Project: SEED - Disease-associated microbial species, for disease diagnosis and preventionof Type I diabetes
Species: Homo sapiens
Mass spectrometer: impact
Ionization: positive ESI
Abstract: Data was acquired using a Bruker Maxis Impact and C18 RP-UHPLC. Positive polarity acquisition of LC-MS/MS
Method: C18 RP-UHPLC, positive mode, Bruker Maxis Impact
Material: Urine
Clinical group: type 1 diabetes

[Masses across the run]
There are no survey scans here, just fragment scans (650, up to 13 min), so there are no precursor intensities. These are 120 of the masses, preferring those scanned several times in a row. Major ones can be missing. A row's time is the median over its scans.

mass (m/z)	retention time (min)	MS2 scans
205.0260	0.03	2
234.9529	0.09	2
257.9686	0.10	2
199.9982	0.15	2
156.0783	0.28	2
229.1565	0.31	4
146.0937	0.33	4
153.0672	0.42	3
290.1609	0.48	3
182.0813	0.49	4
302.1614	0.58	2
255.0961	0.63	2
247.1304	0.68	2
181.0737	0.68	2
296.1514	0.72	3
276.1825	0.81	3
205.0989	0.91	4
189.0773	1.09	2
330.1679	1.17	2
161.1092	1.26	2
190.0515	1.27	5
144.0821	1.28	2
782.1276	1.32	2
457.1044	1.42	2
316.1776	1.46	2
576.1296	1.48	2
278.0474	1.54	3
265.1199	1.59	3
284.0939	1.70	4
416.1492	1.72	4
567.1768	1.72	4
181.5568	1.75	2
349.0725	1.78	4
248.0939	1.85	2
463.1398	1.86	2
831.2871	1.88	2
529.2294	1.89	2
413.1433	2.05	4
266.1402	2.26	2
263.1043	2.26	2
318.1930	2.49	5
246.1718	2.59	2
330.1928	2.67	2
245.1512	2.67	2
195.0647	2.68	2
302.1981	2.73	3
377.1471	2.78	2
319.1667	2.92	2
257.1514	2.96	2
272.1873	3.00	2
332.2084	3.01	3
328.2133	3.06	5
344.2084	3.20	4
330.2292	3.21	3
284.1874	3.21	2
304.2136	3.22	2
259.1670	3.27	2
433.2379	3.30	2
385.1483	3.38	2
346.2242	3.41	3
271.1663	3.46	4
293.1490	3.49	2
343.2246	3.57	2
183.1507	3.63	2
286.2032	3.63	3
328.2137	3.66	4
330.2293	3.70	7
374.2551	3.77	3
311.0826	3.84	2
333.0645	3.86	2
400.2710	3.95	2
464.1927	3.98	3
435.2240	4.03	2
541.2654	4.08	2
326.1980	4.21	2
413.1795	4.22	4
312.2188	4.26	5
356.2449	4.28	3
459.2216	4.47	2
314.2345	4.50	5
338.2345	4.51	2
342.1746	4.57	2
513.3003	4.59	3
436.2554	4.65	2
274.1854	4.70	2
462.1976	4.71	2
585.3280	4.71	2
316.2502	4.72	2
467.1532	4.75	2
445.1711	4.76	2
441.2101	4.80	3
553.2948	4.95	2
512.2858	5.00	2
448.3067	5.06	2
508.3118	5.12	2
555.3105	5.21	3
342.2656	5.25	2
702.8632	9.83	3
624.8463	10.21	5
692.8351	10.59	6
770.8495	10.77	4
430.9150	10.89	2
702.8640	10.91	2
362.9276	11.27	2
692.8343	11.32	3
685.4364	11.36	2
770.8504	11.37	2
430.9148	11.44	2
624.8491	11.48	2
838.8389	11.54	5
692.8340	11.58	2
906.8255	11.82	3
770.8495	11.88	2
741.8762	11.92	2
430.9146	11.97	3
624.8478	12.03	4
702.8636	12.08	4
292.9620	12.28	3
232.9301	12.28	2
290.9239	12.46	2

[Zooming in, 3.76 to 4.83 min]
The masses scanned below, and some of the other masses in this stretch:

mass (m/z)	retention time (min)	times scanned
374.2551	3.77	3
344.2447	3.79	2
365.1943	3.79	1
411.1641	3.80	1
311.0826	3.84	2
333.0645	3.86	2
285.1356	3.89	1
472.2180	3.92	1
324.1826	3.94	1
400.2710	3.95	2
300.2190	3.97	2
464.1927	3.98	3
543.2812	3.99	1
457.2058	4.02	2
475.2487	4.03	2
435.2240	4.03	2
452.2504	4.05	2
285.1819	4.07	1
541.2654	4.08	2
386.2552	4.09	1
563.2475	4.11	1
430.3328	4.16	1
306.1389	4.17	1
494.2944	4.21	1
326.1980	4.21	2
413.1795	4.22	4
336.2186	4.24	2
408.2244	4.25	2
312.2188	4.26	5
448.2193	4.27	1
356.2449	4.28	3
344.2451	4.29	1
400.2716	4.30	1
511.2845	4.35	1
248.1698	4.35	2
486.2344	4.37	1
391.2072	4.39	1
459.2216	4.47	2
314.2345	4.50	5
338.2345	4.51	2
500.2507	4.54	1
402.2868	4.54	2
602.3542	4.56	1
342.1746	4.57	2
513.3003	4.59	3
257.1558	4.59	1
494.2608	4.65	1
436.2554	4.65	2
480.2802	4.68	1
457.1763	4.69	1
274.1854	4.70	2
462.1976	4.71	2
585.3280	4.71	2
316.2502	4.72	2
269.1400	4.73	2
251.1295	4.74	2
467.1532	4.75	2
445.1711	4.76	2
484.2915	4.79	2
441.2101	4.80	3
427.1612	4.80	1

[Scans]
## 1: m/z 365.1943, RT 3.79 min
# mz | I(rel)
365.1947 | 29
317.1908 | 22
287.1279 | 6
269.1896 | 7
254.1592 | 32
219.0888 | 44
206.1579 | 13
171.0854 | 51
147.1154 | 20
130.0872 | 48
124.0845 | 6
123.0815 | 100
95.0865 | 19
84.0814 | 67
Ion C16H33N2O3S2+, likely [M+H]+ of C16H32N2O3S2; structure open. (p = 0.76). Likely class: Carboxylic acids and derivatives.
Possible structures for C16H32N2O3S2 [M+H]+ (probability): CSCCC(CCCCC(=O)NCCCCC(N)C(=O)O)SC (in silico) (18%); none of these (82%)
Annotated peaks: 365.1947 C16H33N2O3S2+ precursor; 317.1908 C15H29N2O3S+; 287.1279 C13H23N2OS2+; 269.1896 C14H25N2O3+; 254.1592 C14H24NOS+; 219.0888 C10H19OS2+; 171.0854 C9H15OS+; 147.1154 C6H15N2O2+; 130.0872 C6H12NO2+; 123.0815 C8H11O+; 95.0865 C7H11+; 84.0814 C5H10N+

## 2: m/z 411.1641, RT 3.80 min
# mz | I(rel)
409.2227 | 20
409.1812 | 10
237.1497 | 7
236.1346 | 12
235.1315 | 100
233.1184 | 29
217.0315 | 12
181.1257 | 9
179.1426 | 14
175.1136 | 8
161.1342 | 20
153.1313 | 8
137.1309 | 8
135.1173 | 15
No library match. Ranked ion formulas (unconfirmed): C15H27N2O11+, score 0.20. Mass differences fit C6H8O6 to 235.1315.

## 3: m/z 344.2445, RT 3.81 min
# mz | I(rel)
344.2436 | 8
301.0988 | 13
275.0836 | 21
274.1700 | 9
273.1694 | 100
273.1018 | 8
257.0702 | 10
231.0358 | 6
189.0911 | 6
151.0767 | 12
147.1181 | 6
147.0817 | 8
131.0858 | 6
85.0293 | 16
Composition C18H34NO5+; not identified further. (p = 0.98). Likely class: Fatty Acyls. A better scan would help confirm this.
Annotated peaks: 344.2436 C18H34NO5+ precursor; 273.1694 C14H25O5+; 189.0911 C12H13O2+; 151.0767 C9H11O2+; 147.1181 C11H15+; 147.0817 C10H11O+; 131.0858 C10H11+; 85.0293 C4H5O2+

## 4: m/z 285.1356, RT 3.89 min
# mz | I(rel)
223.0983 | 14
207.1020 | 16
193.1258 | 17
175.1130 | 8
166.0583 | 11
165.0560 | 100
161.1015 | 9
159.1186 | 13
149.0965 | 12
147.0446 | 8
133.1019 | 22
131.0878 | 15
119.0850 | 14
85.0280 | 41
Tentative composition C14H21O6+. (p = 0.56).
Annotated peaks: 223.0983 C12H15O4+; 207.1020 C12H15O3+; 193.1258 C12H17O2+; 175.1130 C12H15O+; 165.0560 C9H9O3+; 159.1186 C12H15+; 149.0965 C10H13O+; 147.0446 C9H7O2+; 133.1019 C10H13+; 131.0878 C10H11+; 119.0850 C9H11+; 85.0280 C4H5O2+

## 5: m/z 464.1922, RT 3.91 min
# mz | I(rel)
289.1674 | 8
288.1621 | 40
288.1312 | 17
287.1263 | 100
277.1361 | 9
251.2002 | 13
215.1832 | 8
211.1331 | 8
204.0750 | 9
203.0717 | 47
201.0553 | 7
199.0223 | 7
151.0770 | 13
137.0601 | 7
Ion C23H30NO9+, likely [M+H]+ of C23H29NO9; structure open. (p = 0.85).
Possible structures for C23H29NO9 [M+H]+ (probability): COc1cc(C=CC=CC(=O)N2CCCCC2)ccc1OC1OC(C(=O)O)C(O)C(O)C1O (in silico) (22%); none of these (78%)
Annotated peaks: 288.1621 C17H22NO3+; 215.1832 C16H23+; 211.1331 C12H19O3+; 203.0717 C12H11O3+; 201.0553 C12H9O3+; 151.0770 C9H11O2+; 137.0601 C8H9O2+

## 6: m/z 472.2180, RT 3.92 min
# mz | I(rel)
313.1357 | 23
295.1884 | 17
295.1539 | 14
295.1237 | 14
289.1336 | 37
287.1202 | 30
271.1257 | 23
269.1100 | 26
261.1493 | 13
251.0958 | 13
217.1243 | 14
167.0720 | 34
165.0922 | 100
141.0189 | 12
Composition C22H34NO10+; not identified further. (p = 0.90). Likely class: Organooxygen compounds. A better scan would help confirm this.
Annotated peaks: 295.1539 C16H23O5+; 261.1493 C16H21O3+; 217.1243 C14H17O2+; 167.0720 C9H11O3+; 165.0922 C10H13O2+; 141.0189 C6H5O4+

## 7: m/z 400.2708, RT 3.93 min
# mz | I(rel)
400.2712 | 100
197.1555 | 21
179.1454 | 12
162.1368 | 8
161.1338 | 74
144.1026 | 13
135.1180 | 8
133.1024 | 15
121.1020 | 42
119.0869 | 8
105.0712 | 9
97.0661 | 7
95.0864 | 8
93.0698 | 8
A weak lead: CAR 14:2;O2, C21H37NO6, [M+H]+. (p = 0.58).
Annotated peaks: 400.2712 C21H38NO6+ precursor; 197.1555 C12H21O2+; 179.1454 C12H19O+; 161.1338 C12H17+; 144.1026 C7H14NO2+; 135.1180 C10H15+; 133.1024 C10H13+; 121.1020 C9H13+; 119.0869 C9H11+; 105.0712 C8H9+; 97.0661 C6H9O+; 95.0864 C7H11+; 93.0698 C7H9+

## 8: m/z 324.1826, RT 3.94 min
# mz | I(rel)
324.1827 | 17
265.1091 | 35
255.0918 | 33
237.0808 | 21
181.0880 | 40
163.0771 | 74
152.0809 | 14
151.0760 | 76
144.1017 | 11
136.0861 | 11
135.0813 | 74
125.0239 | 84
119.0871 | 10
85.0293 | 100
Tentative composition C17H26NO5+. A better scan would help confirm this. (p = 0.76).
Annotated peaks: 324.1827 C17H26NO5+ precursor; 265.1091 C14H17O5+; 181.0880 C10H13O3+; 163.0771 C10H11O2+; 151.0760 C9H11O2+; 144.1017 C7H14NO2+; 135.0813 C9H11O+; 125.0239 C6H5O3+; 119.0871 C9H11+; 85.0293 C4H5O2+

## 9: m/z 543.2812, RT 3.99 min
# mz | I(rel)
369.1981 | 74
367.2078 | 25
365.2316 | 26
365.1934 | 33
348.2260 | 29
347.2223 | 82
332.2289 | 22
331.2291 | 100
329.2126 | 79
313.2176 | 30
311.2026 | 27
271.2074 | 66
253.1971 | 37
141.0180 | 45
Ion C27H43O11+, likely [M+H]+ of C27H42O11; structure open. (p = 0.70).
Possible structures for C27H42O11 [M+H]+ (probability): Cortolone-3-glucuronide, CC12CC(OC3OC(C(=O)O)C(O)C(O)C3O)CCC1CCC1C2C(=O)CC2(C)C1CCC2(O)C(O)CO (26%); CC12CCC(O)CC1CCC1C2C(O)CC2(C)C1CCC2(O)C(=O)COC1OC(C(=O)O)C(O)C(O)C1O (10%); CC12CCC(OC3OC(C(=O)O)C(O)C(O)C3O)CC1CCC1C2C(=O)CC2(C)C1CCC2(O)C(O)CO (9%); CC12CCC(O)CC1CCC1C2C(=O)CC2(C)C1CCC2(OC(=O)C(O)C(O)C(O)C(O)CO)C(=O)CO (5%); none of these (50%)
Annotated peaks: 365.2316 C21H33O5+; 347.2223 C21H31O4+; 331.2291 C21H31O3+; 329.2126 C21H29O3+; 313.2176 C21H29O2+; 271.2074 C19H27O+; 253.1971 C19H25+; 141.0180 C6H5O4+

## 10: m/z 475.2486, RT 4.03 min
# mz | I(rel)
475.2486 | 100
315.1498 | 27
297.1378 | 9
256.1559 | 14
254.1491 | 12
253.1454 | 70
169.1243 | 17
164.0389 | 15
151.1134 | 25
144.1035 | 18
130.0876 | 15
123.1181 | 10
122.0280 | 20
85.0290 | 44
Ion C22H39N2O7S+, likely [M+H]+ of C22H38N2O7S; structure open. (p = 0.77).
Possible structures for C22H38N2O7S [M+H]+ (probability): CCCCCC=CC(CC(=O)OC(CC(=O)[O-])C[N+](C)(C)C)SCC(NC(C)=O)C(=O)O (in silico) (12%); CCCCCC=CC(CC(=O)OC(CCC(=O)[O-])[N+](C)(C)C)SCC(NC(C)=O)C(=O)O (in silico) (4%); none of these (84%)
Annotated peaks: 475.2486 C22H39N2O7S+ precursor; 256.1559 C13H22NO4+; 253.1454 C14H21O4+; 169.1243 C10H17O2+; 164.0389 C5H10NO3S+; 151.1134 C10H15O+; 144.1035 C7H14NO2+; 130.0876 C6H12NO2+; 123.1181 C9H15+; 122.0280 C3H8NO2S+; 85.0290 C4H5O2+

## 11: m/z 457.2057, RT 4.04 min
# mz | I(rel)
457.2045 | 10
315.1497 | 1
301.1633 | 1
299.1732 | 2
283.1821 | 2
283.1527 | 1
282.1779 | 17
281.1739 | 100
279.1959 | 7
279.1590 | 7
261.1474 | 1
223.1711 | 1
Ion C20H34NaO10+, likely [M+Na]+ of C20H34O10; structure open. This ion alone may not settle the call. (p = 0.89).
Annotated peaks: 281.1739 C14H26NaO4+

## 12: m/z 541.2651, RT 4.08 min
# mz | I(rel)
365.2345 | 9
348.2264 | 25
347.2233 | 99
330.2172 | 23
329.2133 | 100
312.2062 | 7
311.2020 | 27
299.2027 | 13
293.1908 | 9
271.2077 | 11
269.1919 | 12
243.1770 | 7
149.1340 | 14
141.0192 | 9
Tentatively CC12CCC(OC3OC(C(=O)O)C(O)C(O)C3O)CC1CCC1C2C(=O)CC2(C)C1CCC2(O)C(=O)CO or a related isomer (C27H40O11, [M+H]+). (p = 0.52). Likely class: Steroids and steroid derivatives.
Possible structures for C27H40O11 [M+H]+ (probability): CC12CCC(OC3OC(C(=O)O)C(O)C(O)C3O)CC1CCC1C2C(=O)CC2(C)C1CCC2(O)C(=O)CO (33%); CC12CCC(O)CC1CCC1C2C(=O)CC2(C)C1CCC2(O)C(=O)COC1OC(C(=O)O)C(O)C(O)C1O (23%); none of these (44%)
Annotated peaks: 365.2345 C21H33O5+; 347.2233 C21H31O4+; 329.2133 C21H29O3+; 311.2020 C21H27O2+; 299.2027 C20H27O2+; 293.1908 C21H25O+; 271.2077 C19H27O+; 269.1919 C19H25O+; 243.1770 C17H23O+; 149.1340 C11H17+; 141.0192 C6H5O4+

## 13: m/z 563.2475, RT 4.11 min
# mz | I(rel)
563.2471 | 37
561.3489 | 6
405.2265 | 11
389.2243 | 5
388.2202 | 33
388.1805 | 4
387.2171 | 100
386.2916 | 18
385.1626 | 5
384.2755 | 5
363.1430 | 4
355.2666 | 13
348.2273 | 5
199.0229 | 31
Appears at about the same time as scan 12, and together they fit one molecule, C27H40O11, as [M+H]+ there and [M+Na]+ here. So this ion is probably C27H40NaO11+.
Possible structures for C27H40O11 [M+Na]+ (probability): Tetrahydroaldosterone-3-glucuronide, CC12CCC(OC3OC(C(=O)O)C(O)C(O)C3O)CC1CCC1C2C2CC3(C(O)O2)C(C(=O)CO)CCC13 (15%); CC12CCC(O)CC1CCC1C2C(=O)CC2(C)C1CCC2(O)C(=O)COC1OC(C(=O)O)C(O)C(O)C1O (12%); none of these (73%)
Annotated peaks: 563.2471 C27H40NaO11+ precursor; 387.2171 C21H32NaO5+; 385.1626 C20H26NaO6+

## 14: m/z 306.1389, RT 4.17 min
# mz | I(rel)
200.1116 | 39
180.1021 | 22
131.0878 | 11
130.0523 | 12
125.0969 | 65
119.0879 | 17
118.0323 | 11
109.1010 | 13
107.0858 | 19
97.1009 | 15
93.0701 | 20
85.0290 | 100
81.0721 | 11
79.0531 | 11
Ion C13H24NO5S+, likely [M+H]+ of C13H23NO5S; structure open. (p = 0.86).
Annotated peaks: 200.1116 C10H18NOS+; 180.1021 C10H14NO2+; 131.0878 C10H11+; 130.0523 C5H8NO3+; 125.0969 C8H13O+; 118.0323 C4H8NOS+; 109.1010 C8H13+; 107.0858 C8H11+; 97.1009 C7H13+; 93.0701 C7H9+; 85.0290 C4H5O2+; 81.0721 C6H9+; 79.0531 C6H7+

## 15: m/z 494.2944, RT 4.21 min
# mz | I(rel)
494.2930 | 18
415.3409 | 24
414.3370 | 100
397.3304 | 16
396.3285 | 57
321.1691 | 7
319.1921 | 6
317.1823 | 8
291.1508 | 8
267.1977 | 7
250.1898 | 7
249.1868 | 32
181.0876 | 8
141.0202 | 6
Ion C27H44NO5S+, likely [M+H]+ of C27H43NO5S; structure open. This ion alone may not settle the call. (p = 0.71).
Annotated peaks: 494.2930 C27H44NO5S+ precursor; 414.3370 C27H44NO2+; 396.3285 C27H42NO+; 321.1691 C18H25O5+; 319.1921 C19H27O4+; 317.1823 C16H29O4S+; 267.1977 C16H27O3+; 249.1868 C16H25O2+; 181.0876 C10H13O3+; 141.0202 C6H5O4+

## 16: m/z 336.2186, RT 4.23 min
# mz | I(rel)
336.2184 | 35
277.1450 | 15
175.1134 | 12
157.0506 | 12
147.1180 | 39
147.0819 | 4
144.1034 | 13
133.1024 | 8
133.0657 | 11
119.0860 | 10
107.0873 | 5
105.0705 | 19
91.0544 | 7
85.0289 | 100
A weak lead: CAR 12:4, C19H29NO4, [M+H]+. (p = 0.63).
Annotated peaks: 336.2184 C19H30NO4+ precursor; 277.1450 C16H21O4+; 175.1134 C12H15O+; 157.0506 C7H9O4+; 147.1180 C11H15+; 147.0819 C10H11O+; 144.1034 C7H14NO2+; 133.1024 C10H13+; 133.0657 C9H9O+; 119.0860 C9H11+; 107.0873 C8H11+; 105.0705 C8H9+; 91.0544 C7H7+; 85.0289 C4H5O2+

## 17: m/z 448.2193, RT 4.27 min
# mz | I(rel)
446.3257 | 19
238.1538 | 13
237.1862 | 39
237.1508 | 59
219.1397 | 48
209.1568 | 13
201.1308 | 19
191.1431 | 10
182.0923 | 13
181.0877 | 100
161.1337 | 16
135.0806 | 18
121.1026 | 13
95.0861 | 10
Tentative composition C20H34NO10+. (p = 0.54).
Annotated peaks: 237.1862 C15H25O2+; 237.1508 C14H21O3+; 219.1397 C14H19O2+; 209.1568 C13H21O2+; 201.1308 C14H17O+; 191.1431 C13H19O+; 181.0877 C10H13O3+; 161.1337 C12H17+; 135.0806 C9H11O+; 121.1026 C9H13+; 95.0861 C7H11+

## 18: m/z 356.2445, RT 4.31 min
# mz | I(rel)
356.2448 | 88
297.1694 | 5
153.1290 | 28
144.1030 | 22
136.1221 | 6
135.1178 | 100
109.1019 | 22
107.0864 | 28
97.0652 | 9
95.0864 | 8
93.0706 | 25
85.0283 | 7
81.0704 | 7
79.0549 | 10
Ion C19H34NO5+, likely [M+H]+ of C19H33NO5; structure open. (p = 0.71).
Annotated peaks: 356.2448 C19H34NO5+ precursor; 297.1694 C16H25O5+; 153.1290 C10H17O+; 144.1030 C7H14NO2+; 135.1178 C10H15+; 109.1019 C8H13+; 107.0864 C8H11+; 97.0652 C6H9O+; 95.0864 C7H11+; 93.0706 C7H9+; 85.0283 C4H5O2+; 81.0704 C6H9+; 79.0549 C6H7+

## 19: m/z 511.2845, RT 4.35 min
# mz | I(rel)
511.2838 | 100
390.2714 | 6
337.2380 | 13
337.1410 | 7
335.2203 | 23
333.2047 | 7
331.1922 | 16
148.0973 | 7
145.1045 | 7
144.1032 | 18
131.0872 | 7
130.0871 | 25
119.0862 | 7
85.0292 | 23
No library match. No formula scored well. Small ions: 148.0973 C6H14NO3+.

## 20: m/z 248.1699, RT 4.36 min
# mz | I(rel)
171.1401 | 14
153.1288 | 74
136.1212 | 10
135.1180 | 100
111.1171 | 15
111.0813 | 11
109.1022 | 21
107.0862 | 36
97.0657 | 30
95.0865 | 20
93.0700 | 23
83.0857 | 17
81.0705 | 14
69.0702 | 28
Composition C12H26NO2S+; not identified further. A better scan would help confirm this. (p = 0.92).
Annotated peaks: 171.1401 C10H19O2+; 153.1288 C10H17O+; 135.1180 C10H15+; 111.1171 C8H15+; 111.0813 C7H11O+; 109.1022 C8H13+; 107.0862 C8H11+; 97.0657 C6H9O+; 95.0865 C7H11+; 93.0700 C7H9+; 83.0857 C6H11+; 81.0705 C6H9+; 69.0702 C5H9+

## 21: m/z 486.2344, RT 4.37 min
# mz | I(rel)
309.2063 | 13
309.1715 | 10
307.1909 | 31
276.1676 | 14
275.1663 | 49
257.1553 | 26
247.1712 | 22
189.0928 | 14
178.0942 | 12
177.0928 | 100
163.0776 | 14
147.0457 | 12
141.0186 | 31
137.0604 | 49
Ion C23H36NO10+, likely [M+NH4]+ of C23H32O10; structure open. (p = 0.71).
Annotated peaks: 309.2063 C18H29O4+; 309.1715 C17H25O5+; 307.1909 C18H27O4+; 275.1663 C17H23O3+; 257.1553 C17H21O2+; 247.1712 C16H23O2+; 189.0928 C12H13O2+; 177.0928 C11H13O2+; 163.0776 C10H11O2+; 147.0457 C9H7O2+; 141.0186 C6H5O4+; 137.0604 C8H9O2+

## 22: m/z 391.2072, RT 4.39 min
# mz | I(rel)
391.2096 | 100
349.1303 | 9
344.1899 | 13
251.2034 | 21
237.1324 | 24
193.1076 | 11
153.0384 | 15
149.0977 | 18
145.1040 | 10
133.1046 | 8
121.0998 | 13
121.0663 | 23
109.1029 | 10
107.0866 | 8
Tentative composition C20H32NaO6+. A better scan would help confirm this. (p = 0.61).
Annotated peaks: 391.2096 C20H32NaO6+ precursor; 251.2034 C16H27O2+; 237.1324 C10H21O6+; 193.1076 C8H17O5+; 149.0977 C10H13O+; 145.1040 C11H13+; 121.0663 C8H9O+; 109.1029 C8H13+; 107.0866 C8H11+

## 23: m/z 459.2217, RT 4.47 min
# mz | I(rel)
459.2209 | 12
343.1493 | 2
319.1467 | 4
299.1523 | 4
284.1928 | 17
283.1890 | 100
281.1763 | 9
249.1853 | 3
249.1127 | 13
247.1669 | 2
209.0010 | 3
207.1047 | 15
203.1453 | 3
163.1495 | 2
Ion C20H36NaO10+, likely [M+Na]+ of C20H36O10; structure open. (p = 0.78).
Annotated peaks: 459.2209 C20H36NaO10+ precursor; 283.1890 C14H28NaO4+; 207.1047 C12H15O3+

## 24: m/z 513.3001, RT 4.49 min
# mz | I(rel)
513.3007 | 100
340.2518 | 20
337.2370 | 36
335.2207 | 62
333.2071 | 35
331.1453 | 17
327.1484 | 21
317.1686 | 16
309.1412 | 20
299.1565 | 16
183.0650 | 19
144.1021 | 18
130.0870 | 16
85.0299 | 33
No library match. No formula scored well. Small ions: 85.0299 C4H5O2+.

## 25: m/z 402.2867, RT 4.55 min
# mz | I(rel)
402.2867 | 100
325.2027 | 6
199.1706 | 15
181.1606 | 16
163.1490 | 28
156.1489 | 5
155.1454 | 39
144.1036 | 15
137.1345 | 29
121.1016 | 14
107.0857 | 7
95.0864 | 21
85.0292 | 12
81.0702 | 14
Ion C21H40NO6+, likely [M+H]+ of C21H39NO6; structure open. (p = 0.89).
Annotated peaks: 402.2867 C21H40NO6+ precursor; 325.2027 C18H29O5+; 199.1706 C12H23O2+; 181.1606 C12H21O+; 163.1490 C12H19+; 155.1454 C10H19O+; 144.1036 C7H14NO2+; 137.1345 C10H17+; 121.1016 C9H13+; 107.0857 C8H11+; 95.0864 C7H11+; 85.0292 C4H5O2+; 81.0702 C6H9+

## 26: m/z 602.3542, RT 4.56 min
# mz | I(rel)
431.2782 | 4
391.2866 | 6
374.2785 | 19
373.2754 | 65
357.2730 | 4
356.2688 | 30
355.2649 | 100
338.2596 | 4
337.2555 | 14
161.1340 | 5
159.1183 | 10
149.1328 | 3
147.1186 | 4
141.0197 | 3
Ion C30H52NO11+, likely [M+NH4]+ of C30H48O11; structure open.

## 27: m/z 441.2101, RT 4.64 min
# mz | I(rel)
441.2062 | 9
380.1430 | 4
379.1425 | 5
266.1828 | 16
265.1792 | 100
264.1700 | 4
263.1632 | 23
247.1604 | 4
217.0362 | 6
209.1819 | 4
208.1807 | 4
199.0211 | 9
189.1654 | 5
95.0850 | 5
Ion C20H34NaO9+, likely [M+Na]+ of C20H34O9; structure open. (p = 0.88).
Annotated peaks: 265.1792 C14H26NaO3+; 217.0362 C8H9O7+; 189.1654 C14H21+

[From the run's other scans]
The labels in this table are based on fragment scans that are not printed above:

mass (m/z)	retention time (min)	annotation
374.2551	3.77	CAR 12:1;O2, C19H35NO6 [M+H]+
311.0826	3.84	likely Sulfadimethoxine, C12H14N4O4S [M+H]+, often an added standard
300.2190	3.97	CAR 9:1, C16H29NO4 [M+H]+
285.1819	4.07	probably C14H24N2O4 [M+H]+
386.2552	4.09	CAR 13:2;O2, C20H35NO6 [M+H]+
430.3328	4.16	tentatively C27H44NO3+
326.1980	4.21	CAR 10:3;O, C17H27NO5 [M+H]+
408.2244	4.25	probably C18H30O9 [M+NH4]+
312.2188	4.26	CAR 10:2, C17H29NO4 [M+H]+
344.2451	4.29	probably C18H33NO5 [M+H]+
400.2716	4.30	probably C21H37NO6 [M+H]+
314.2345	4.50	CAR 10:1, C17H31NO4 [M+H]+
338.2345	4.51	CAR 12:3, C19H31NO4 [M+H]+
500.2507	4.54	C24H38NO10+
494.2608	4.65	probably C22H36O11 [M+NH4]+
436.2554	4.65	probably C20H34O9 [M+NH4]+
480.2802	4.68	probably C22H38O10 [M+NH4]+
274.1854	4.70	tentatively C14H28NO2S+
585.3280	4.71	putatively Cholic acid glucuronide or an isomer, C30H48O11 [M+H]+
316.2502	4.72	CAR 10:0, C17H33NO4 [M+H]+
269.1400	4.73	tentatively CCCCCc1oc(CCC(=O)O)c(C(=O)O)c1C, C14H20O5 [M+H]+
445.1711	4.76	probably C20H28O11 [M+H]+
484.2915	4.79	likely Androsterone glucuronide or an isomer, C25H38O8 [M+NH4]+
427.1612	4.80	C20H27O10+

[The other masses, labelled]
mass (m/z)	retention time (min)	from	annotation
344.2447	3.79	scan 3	probably C18H34NO5+
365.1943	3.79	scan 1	probably C16H32N2O3S2 [M+H]+
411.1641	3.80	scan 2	unknown
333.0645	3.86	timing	probably [M+Na]+ of the molecule that gives 311.0826 (likely Sulfadimethoxine), often an added standard
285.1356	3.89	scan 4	tentatively C14H21O6+
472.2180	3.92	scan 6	probably C22H34NO10+
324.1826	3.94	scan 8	tentatively C17H26NO5+
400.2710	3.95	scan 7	tentatively CAR 14:2;O2, C21H37NO6 [M+H]+
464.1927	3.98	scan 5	probably C23H29NO9 [M+H]+
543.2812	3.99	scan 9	probably C27H42O11 [M+H]+
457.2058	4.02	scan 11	probably C20H34O10 [M+Na]+
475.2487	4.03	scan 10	probably C22H38N2O7S [M+H]+
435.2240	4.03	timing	probably [M+H]+ of the molecule that gives 457.2058 (C20H34O10)
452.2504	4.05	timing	probably [M+NH4]+ of the molecule that gives 457.2058 (C20H34O10)
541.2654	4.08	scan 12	tentatively CC12CCC(OC3OC(C(=O)O)C(O)C(O)C3O)CC1CCC1C2C(=O)CC2(C)C1CCC2(O)C(=O)CO or an isomer, C27H40O11 [M+H]+
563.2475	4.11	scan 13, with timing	probably [M+Na]+ of the molecule that gives 541.2654 (C27H40O11)
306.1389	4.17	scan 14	probably C13H23NO5S [M+H]+
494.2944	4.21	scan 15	probably C27H43NO5S [M+H]+
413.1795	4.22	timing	probably [M+Na]+ of the molecule that gives 408.2244 (C18H30O9)
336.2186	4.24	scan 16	tentatively CAR 12:4, C19H29NO4 [M+H]+
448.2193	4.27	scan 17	tentatively C20H34NO10+
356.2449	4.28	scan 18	probably C19H33NO5 [M+H]+
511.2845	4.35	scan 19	unknown
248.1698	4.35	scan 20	probably C12H26NO2S+
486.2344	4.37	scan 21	probably C23H32O10 [M+NH4]+
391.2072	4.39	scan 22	tentatively C20H32NaO6+
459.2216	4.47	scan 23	probably C20H36O10 [M+Na]+
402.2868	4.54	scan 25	probably C21H39NO6 [M+H]+
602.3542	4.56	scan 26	probably C30H48O11 [M+NH4]+
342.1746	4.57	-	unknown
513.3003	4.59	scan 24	unknown
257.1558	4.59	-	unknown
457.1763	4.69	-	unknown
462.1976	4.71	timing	probably [M+NH4]+ of the molecule that gives 445.1711 (C20H28O11)
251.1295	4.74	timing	probably [M+H-H2O]+ of the molecule that gives 269.1400 (tentatively CCCCCc1oc(CCC(=O)O)c(C(=O)O)c1C)
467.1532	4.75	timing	probably [M+Na]+ of the molecule that gives 445.1711 (C20H28O11)
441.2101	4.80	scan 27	probably C20H34O9 [M+Na]+

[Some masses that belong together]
- At 3.84 min, 2 masses probably come from one molecule, likely Sulfadimethoxine (C12H14N4O4S), often an added standard: 311.0826 [M+H]+ and 333.0645 [M+Na]+.
- At 4.02 min, 3 masses probably come from one molecule, C20H34O10: 457.2058 [M+Na]+, 435.2240 [M+H]+ and 452.2504 [M+NH4]+.
- At 4.08 min, 2 masses probably come from one molecule, tentatively CC12CCC(OC3OC(C(=O)O)C(O)C(O)C3O)CC1CCC1C2C(=O)CC2(C)C1CCC2(O)C(=O)CO or an isomer (C27H40O11): 541.2654 [M+H]+ and 563.2475 [M+Na]+.
- At 4.25 min, 2 masses probably come from one molecule, C18H30O9: 408.2244 [M+NH4]+ and 413.1795 [M+Na]+.
- At 4.73 min, 2 masses probably come from one molecule, tentatively CCCCCc1oc(CCC(=O)O)c(C(=O)O)c1C (C14H20O5): 269.1400 [M+H]+ and 251.1295 [M+H-H2O]+.
- At 4.76 min, 3 masses probably come from one molecule, C20H28O11: 445.1711 [M+H]+, 467.1532 [M+Na]+ and 462.1976 [M+NH4]+.